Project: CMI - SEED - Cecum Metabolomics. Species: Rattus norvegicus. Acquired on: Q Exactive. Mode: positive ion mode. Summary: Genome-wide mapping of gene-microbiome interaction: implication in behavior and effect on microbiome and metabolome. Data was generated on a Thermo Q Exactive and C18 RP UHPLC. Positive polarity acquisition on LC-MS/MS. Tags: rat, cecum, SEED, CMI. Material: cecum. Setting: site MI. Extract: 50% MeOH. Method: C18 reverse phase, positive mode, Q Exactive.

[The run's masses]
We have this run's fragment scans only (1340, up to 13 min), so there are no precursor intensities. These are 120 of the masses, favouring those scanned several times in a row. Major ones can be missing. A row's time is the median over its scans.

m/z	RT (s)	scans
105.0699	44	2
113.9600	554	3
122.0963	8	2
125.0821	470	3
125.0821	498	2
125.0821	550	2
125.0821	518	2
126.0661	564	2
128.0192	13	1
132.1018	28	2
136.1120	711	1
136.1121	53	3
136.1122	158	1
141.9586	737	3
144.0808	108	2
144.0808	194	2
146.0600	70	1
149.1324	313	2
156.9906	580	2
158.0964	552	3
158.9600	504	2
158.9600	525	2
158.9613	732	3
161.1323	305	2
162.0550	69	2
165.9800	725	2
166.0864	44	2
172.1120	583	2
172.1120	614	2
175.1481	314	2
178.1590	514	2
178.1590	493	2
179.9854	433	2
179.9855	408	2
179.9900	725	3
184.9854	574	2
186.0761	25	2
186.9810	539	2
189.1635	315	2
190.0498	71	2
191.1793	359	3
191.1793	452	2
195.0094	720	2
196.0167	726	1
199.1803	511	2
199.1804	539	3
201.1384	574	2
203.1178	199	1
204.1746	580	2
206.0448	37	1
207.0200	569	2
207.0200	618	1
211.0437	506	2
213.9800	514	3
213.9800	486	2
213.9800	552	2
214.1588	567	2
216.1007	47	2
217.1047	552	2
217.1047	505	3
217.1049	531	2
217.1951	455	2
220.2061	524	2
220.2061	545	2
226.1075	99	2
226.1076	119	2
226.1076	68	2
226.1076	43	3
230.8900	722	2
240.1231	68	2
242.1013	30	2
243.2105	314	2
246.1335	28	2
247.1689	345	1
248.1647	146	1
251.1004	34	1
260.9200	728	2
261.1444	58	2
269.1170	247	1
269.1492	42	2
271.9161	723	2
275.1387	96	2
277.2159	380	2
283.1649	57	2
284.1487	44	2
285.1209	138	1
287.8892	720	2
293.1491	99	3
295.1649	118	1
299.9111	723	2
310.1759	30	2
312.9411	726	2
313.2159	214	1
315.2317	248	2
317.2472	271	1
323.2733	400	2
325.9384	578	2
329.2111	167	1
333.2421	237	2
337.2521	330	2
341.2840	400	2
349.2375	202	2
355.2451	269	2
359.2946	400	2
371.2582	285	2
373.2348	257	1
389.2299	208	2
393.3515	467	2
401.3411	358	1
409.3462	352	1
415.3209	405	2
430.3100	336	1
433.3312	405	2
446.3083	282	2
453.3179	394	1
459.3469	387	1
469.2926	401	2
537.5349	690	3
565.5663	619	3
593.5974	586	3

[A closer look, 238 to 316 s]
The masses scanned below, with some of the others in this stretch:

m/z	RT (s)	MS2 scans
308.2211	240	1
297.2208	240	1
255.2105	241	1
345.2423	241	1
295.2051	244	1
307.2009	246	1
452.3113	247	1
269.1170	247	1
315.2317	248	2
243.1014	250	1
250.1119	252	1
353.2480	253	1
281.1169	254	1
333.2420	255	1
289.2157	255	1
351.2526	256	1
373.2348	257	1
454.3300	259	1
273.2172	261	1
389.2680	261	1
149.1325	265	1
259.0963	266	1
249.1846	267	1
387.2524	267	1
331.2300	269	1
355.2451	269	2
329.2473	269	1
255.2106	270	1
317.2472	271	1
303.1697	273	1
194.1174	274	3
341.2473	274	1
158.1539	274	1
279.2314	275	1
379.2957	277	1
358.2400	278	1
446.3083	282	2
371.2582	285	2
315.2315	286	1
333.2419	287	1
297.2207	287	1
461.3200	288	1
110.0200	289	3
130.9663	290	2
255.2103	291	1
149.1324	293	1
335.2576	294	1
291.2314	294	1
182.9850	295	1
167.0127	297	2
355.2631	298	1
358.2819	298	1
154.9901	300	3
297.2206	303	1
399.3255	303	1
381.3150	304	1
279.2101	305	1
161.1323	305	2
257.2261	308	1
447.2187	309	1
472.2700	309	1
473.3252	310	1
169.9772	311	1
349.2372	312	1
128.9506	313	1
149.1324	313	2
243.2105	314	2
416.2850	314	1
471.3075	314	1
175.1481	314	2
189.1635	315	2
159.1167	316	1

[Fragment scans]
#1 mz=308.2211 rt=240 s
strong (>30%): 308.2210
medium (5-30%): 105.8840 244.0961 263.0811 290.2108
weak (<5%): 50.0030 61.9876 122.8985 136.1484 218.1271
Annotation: Ion formula probably C18H30NO3+. This scan alone may not settle the call.

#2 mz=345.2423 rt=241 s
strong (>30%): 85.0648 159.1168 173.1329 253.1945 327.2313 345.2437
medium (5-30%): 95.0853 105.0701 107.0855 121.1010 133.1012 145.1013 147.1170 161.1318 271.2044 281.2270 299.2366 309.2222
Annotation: The ion is C22H33O3+. (p = 1.00).
Peak assignments:
- 85.0648: C5H9O+
- 95.0853: C7H11+
- 105.0701: C8H9+
- 107.0855: C8H11+
- 121.1010: C9H13+
- 133.1012: C10H13+
- 145.1013: C11H13+
- 147.1170: C11H15+
- 159.1168: C12H15+
- 161.1318: C12H17+
- 173.1329: C13H17+
- 253.1945: C19H25+ loss of C3H8O3
- 271.2044: C19H27O+ loss of C3H6O2
- 281.2270: C21H29+ loss of CH2O2 + H2O
- 299.2366: C21H31O+ loss of CH2O2
- 309.2222: C22H29O+ loss of 2 H2O
- 327.2313: C22H31O2+ loss of H2O
- 345.2437: precursor

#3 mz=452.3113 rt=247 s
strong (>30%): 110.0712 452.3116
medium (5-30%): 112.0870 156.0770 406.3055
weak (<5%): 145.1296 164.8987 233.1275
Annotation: C24H42N3O5+; most likely C24H41N3O5 as [M+H]+. No structure assigned. (p = 0.93). Class: Carboxylic acids and derivatives.
Peak assignments:
- 110.0712: C5H8N3+
- 112.0870: C5H10N3+
- 156.0770: C6H10N3O2+
- 233.1275: C13H17N2O2+
- 406.3055: C23H40N3O3+ loss of CH2O2
- 452.3116: precursor
Possible structures for C24H41N3O5 [M+H]+ (probability):
- 12% O=C(O)CCCCCCCCCCCCCCCCC(=O)NC(Cc1cnc[nH]1)C(=O)O (in silico)
- 4% O=C(CCCCCCCC1OC1CCCCCCCCO)NC(Cc1cnc[nH]1)C(=O)O (in silico)
- 84% not listed

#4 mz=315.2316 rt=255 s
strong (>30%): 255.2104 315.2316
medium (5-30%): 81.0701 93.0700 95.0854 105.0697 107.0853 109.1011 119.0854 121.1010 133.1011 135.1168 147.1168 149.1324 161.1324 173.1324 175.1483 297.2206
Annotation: Level 3: related to the [M+H-H2O]+ ion of Androsterone, CC12CCC3C(CCC4CC(O)CCC43C)C1CCC2=O, with +C2H2O (+42.0106 Da). Ion formula C21H31O2+. Likely change: an acetyl group added. The scaffold is a hypothesis.
Peak assignments:
- 81.0701: C6H9+
- 93.0700: C7H9+
- 95.0854: C7H11+
- 105.0697: C8H9+
- 107.0853: C8H11+
- 109.1011: C8H13+
- 119.0854: C9H11+
- 121.1010: C9H13+
- 133.1011: C10H13+
- 135.1168: C10H15+
- 147.1168: C11H15+
- 149.1324: C11H17+
- 161.1324: C12H17+
- 173.1324: C13H17+
- 175.1483: C13H19+
- 255.2104: C19H27+ loss of C2H4O2
- 297.2206: C21H29O+ loss of H2O
- 315.2316: precursor

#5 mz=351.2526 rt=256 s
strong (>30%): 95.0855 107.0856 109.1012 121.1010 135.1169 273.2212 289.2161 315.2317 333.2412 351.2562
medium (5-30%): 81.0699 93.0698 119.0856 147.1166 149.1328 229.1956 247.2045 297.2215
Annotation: The ion is C21H35O4+. (p = 0.99).
Peak assignments:
- 81.0699: C6H9+
- 93.0698: C7H9+
- 95.0855: C7H11+
- 107.0856: C8H11+
- 109.1012: C8H13+
- 119.0856: C9H11+
- 121.1010: C9H13+
- 135.1169: C10H15+
- 147.1166: C11H15+
- 149.1328: C11H17+
- 229.1956: C17H25+
- 273.2212: C19H29O+ loss of C2H6O3
- 289.2161: C19H29O2+ loss of C2H6O2
- 297.2215: C21H29O+ loss of 3 H2O
- 315.2317: C21H31O2+ loss of 2 H2O
- 333.2412: C21H33O3+ loss of H2O
- 351.2562: precursor
Possible structures (probability):
- 18% CC12CCC(O)CC1CCC1C2CCC2(C)C1CCC2(O)CC(=O)O as [M+H]+
- 5% Beta-Cortol, CC12CCC(O)CC1CCC1C2C(O)CC2(C)C1CCC2(O)C(O)CO as [M+H-H2O]+
- 77% not listed

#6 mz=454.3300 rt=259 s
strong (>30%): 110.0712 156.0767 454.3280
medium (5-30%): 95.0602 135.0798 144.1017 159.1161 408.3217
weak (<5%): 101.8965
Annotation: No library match. No confident formula. Low-mass fragments fit 159.1161 C12H15+, 156.0767 C6H10N3O2+, 144.1017 C7H14NO2+, 110.0712 C5H8N3+, 95.0602 C5H7N2+.

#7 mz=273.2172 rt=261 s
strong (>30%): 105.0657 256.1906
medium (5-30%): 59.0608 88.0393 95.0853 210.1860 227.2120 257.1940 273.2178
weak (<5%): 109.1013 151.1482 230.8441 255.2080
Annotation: C14H29N2O3+; most likely C14H28N2O3 as [M+H]+. No structure assigned. (p = 0.99).
Peak assignments:
- 59.0608: C2H7N2+
- 88.0393: C3H6NO2+
- 95.0853: C7H11+
- 105.0657: C3H9N2O2+
- 210.1860: C13H24NO+ loss of CH5NO2
- 227.2120: C13H27N2O+ loss of CH2O2
- 256.1906: C14H26NO3+ loss of NH3
- 273.2178: precursor

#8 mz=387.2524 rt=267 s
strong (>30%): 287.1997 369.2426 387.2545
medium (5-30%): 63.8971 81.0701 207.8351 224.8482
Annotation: Ion formula probably C24H35O4+. (p = 0.90).
Peak assignments:
- 81.0701: C6H9+
- 287.1997: C19H27O2+
- 369.2426: C24H33O3+ loss of H2O
- 387.2545: precursor

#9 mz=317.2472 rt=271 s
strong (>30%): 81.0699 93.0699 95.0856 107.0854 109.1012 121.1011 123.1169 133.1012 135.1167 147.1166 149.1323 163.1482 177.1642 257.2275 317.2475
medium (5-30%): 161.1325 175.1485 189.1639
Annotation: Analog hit: Lithocholic acid | CC(CCC(=O)O)C1CCC2C3CCC4CC(O)CCC4(C)C3CCC12C | [M+H-H2O]+ | delta -42.0470 | -C3H6. That gives C21H33O2+. Treat the relationship as a lead only.
Peak assignments:
- 81.0699: C6H9+
- 93.0699: C7H9+
- 95.0856: C7H11+
- 107.0854: C8H11+
- 109.1012: C8H13+
- 121.1011: C9H13+
- 123.1169: C9H15+
- 133.1012: C10H13+
- 135.1167: C10H15+
- 147.1166: C11H15+
- 149.1323: C11H17+
- 161.1325: C12H17+
- 163.1482: C12H19+
- 175.1485: C13H19+
- 177.1642: C13H21+
- 189.1639: C14H21+
- 317.2475: precursor

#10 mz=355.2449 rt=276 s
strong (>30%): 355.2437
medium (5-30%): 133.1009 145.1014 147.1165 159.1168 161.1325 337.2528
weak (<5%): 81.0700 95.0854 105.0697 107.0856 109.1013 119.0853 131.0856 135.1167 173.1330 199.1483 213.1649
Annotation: C18H36NaO5+ fits the precursor's mass; [M+Na]+ of C18H36O5. Structure not assigned.
Peak assignments:
- 81.0700: C6H9+
- 95.0854: C7H11+
- 105.0697: C8H9+
- 107.0856: C8H11+
- 109.1013: C8H13+
- 119.0853: C9H11+
- 131.0856: C10H11+
- 133.1009: C10H13+
- 135.1167: C10H15+
- 145.1014: C11H13+
- 147.1165: C11H15+
- 159.1168: C12H15+
- 161.1325: C12H17+
- 173.1330: C13H17+
- 199.1483: C15H19+
- 355.2437: precursor

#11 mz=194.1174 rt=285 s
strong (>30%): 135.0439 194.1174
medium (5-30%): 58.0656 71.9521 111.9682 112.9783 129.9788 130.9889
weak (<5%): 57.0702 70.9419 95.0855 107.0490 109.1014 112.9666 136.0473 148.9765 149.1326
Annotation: C11H16NO2+; most likely C11H16NO2 as [M]+. No structure assigned. (p = 0.80).
Peak assignments:
- 57.0702: C4H9+
- 58.0656: C3H8N+
- 95.0855: C7H11+ loss of C4H5NO2
- 107.0490: C7H7O+ loss of C4H9NO
- 109.1014: C8H13+ loss of C3H3NO2
- 135.0439: C8H7O2+ loss of C3H9N
- 194.1174: precursor
Possible structures for C11H16NO2 [M]+ (probability):
- 48% (4-carboxyphenyl)methyl-trimethylazanium, C[N+](C)(C)Cc1ccc(C(=O)O)cc1
- 3% (3-carboxyphenyl)methyl-trimethylazanium, C[N+](C)(C)Cc1cccc(C(=O)O)c1
- 49% not listed

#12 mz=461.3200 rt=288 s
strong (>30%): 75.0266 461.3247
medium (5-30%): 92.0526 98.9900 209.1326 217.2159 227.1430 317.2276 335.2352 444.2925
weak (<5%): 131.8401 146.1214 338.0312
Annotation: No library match. Candidate ion formulas, none certain: C27H45N2O2S+ 0.11. Neutral losses: NH3 to 444.2925.

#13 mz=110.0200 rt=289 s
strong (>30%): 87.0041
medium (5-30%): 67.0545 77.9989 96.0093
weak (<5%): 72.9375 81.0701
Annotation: Likely inorganic or metal-containing ion. This scan alone may not settle the call. (p = 0.90)

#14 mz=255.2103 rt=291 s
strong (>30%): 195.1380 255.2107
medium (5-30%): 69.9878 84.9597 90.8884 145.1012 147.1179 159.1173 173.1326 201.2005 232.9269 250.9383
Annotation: The ion is C19H27+. This scan alone may not settle the call.

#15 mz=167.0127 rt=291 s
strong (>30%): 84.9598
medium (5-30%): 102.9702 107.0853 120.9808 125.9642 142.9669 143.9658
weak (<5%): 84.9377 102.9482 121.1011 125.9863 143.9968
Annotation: Likely inorganic or metal-containing ion. (p = 0.80)

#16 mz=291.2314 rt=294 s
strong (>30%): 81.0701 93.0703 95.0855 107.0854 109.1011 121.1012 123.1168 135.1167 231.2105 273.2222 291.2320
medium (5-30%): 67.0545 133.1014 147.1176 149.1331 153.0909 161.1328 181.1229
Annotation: The ion is C19H31O2+. (p = 0.99).
Peak assignments:
- 67.0545: C5H7+
- 81.0701: C6H9+
- 93.0703: C7H9+
- 95.0855: C7H11+
- 107.0854: C8H11+
- 109.1011: C8H13+
- 121.1012: C9H13+
- 123.1168: C9H15+
- 133.1014: C10H13+
- 135.1167: C10H15+
- 147.1176: C11H15+
- 149.1331: C11H17+
- 153.0909: C9H13O2+
- 161.1328: C12H17+
- 181.1229: C11H17O2+
- 231.2105: C17H27+ loss of C2H4O2
- 273.2222: C19H29O+ loss of H2O
- 291.2320: precursor
Possible structures (probability):
- 24% CC12CCC3C(CCC4CCCCC43C)C1CC(=O)OC2 as [M+H]+
- 3% CC1(O)CCC2C(CCC3CCCCC32C)C1CCC(=O)O as [M+H-H2O]+
- 73% not listed

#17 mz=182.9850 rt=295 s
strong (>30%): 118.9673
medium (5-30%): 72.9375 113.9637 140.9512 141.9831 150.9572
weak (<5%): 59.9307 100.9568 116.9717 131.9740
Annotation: Likely inorganic or metal-containing ion. (p = 0.80)

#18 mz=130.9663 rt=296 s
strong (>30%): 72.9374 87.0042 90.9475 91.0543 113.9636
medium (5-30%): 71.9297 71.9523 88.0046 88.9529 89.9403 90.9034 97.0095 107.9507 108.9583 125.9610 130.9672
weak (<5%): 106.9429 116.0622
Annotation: Likely inorganic or metal-containing ion. (p = 0.80)

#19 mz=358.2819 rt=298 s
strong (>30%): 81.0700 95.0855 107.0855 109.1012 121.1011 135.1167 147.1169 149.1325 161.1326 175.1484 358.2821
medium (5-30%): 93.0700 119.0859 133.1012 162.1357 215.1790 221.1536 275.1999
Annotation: Tentatively ChenoDeoxyCholic acid, CC(CCC(=O)O)C1CCC2C3C(O)CC4CC(O)CCC4(C)C3CCC12C or a related isomer (C24H40O4, [M+H-2H2O]+). The selected precursor is its M+1 isotope peak. (p = 0.61)

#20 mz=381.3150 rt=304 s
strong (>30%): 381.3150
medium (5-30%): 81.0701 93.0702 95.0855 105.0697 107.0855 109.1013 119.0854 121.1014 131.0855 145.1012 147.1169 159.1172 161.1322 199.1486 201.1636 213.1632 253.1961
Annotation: The ion is C27H41O+. (p = 1.00). Class: Steroids and steroid derivatives.
Peak assignments:
- 81.0701: C6H9+
- 93.0702: C7H9+
- 95.0855: C7H11+
- 105.0697: C8H9+
- 107.0855: C8H11+
- 109.1013: C8H13+
- 119.0854: C9H11+
- 121.1014: C9H13+
- 131.0855: C10H11+
- 145.1012: C11H13+
- 147.1169: C11H15+
- 159.1172: C12H15+
- 161.1322: C12H17+
- 199.1486: C15H19+
- 201.1636: C15H21+
- 213.1632: C16H21+
- 253.1961: C19H25+
- 381.3150: precursor

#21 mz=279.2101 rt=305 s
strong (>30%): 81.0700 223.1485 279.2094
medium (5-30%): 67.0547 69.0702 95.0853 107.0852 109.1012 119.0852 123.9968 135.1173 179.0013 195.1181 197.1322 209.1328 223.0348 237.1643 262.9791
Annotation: Ion formula probably C21H27+. Another ion of the same compound would help confirm this. (p = 0.86).
Peak assignments:
- 67.0547: C5H7+
- 69.0702: C5H9+
- 81.0700: C6H9+
- 95.0853: C7H11+
- 107.0852: C8H11+
- 109.1012: C8H13+
- 119.0852: C9H11+
- 135.1173: C10H15+
- 197.1322: C15H17+ loss of C6H10
- 209.1328: C16H17+ loss of C5H10
- 223.1485: C17H19+ loss of C4H8
- 237.1643: C18H21+ loss of C3H6
- 279.2094: precursor

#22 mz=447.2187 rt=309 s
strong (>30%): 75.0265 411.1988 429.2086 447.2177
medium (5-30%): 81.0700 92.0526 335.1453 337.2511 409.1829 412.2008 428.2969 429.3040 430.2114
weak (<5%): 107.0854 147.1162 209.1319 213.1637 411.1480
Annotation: Ion formula probably C28H31O5+. Possibly formed in the source.

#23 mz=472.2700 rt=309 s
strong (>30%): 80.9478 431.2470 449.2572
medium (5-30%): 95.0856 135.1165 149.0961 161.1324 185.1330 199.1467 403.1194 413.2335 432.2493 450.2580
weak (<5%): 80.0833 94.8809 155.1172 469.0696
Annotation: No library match. No confident formula. Low-mass fragments fit 161.1324 C12H17+, 149.0961 C10H13O+, 135.1165 C10H15+, 95.0856 C7H11+.

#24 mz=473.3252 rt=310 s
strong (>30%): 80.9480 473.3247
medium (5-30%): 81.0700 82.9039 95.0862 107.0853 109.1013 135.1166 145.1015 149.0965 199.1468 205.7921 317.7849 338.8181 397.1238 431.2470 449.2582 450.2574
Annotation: Ion formula probably C29H45O5+. This scan alone may not settle the call.

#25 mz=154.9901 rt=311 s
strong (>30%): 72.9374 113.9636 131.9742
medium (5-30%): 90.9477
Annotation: Likely inorganic or metal-containing ion. (p = 0.80)

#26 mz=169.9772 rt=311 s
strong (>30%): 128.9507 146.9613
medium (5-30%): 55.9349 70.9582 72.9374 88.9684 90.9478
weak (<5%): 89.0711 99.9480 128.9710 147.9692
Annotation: Likely inorganic or metal-containing ion. (p = 0.80)

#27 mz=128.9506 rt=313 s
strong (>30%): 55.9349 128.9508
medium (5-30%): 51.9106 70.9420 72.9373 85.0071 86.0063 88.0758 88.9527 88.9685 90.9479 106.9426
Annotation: Likely inorganic or metal-containing ion. (p = 0.80)

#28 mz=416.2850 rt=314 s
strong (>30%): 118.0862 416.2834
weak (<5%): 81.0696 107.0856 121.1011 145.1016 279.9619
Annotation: Ion formula probably C24H40NaO4+. The selected precursor is its M+1 isotope peak.

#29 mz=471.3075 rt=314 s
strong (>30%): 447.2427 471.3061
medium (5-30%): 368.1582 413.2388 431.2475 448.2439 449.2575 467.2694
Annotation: Ion formula probably C27H44NaO5+. This scan alone may not settle the call. Much of the strong signal is not assigned to this ion.

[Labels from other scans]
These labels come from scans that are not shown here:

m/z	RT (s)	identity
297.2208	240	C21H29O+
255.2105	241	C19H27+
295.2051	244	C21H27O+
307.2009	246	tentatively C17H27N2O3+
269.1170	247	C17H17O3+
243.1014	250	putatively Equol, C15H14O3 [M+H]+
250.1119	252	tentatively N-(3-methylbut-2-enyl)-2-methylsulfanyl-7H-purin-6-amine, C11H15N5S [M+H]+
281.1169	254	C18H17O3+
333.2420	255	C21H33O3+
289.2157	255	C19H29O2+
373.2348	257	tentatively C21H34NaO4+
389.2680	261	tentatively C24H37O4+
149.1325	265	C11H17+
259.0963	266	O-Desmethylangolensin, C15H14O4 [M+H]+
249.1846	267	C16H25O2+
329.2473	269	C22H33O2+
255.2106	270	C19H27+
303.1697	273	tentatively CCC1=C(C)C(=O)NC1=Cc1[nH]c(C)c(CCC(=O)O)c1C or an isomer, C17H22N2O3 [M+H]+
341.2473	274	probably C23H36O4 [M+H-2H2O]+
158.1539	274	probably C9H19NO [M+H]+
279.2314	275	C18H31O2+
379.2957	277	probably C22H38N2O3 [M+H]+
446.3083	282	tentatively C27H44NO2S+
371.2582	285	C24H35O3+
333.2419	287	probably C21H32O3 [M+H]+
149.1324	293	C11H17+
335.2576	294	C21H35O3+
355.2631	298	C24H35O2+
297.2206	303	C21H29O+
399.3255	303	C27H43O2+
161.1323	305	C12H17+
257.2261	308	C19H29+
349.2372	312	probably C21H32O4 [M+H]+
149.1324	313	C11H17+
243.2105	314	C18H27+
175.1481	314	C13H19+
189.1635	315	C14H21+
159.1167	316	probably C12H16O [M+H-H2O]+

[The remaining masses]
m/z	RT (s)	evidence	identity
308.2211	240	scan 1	tentatively C18H30NO3+
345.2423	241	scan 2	C22H33O3+
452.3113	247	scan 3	probably C24H41N3O5 [M+H]+
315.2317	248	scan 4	C21H31O2+
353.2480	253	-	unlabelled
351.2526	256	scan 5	C21H35O4+
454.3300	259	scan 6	unlabelled
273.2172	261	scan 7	probably C14H28N2O3 [M+H]+
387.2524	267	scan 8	tentatively C24H35O4+
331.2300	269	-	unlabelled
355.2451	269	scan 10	probably C18H36O5 [M+Na]+
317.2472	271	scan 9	C21H33O2+
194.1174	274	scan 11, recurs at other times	probably C11H16NO2 [M]+ (perhaps background, or a peak's tail)
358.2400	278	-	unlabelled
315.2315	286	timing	probably [M+H-H2O]+ of the molecule that gives 333.2419 (C21H32O3)
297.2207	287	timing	probably [M+H-2H2O]+ of the molecule that gives 333.2419 (C21H32O3)
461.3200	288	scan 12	unlabelled
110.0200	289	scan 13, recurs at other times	probably an inorganic or metal-containing ion (perhaps background, or a peak's tail)
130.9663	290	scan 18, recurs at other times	probably an inorganic or metal-containing ion (perhaps background, or a peak's tail)
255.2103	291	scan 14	probably C19H27+
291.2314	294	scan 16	C19H31O2+
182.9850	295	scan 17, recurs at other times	probably an inorganic or metal-containing ion (perhaps background, or a peak's tail)
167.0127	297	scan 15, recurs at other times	probably an inorganic or metal-containing ion (perhaps background, or a peak's tail)
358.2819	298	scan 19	perhaps an isotope peak of C24H37O2+
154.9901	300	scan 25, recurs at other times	probably an inorganic or metal-containing ion (perhaps background, or a peak's tail)
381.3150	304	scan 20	C27H41O+
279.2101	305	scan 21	tentatively C21H27+
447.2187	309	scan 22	tentatively C28H31O5+
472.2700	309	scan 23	unlabelled
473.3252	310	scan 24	tentatively C29H45O5+
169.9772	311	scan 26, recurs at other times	probably an inorganic or metal-containing ion (perhaps background, or a peak's tail)
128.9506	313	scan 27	probably an inorganic or metal-containing ion
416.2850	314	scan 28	perhaps an isotope peak of C24H40NaO4+
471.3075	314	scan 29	tentatively C27H44NaO5+ (the spectrum may be mixed)

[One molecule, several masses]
- At 287 s, 3 masses probably come from one molecule, C21H32O3: 333.2419 [M+H]+, 315.2315 [M+H-H2O]+ and 297.2207 [M+H-2H2O]+.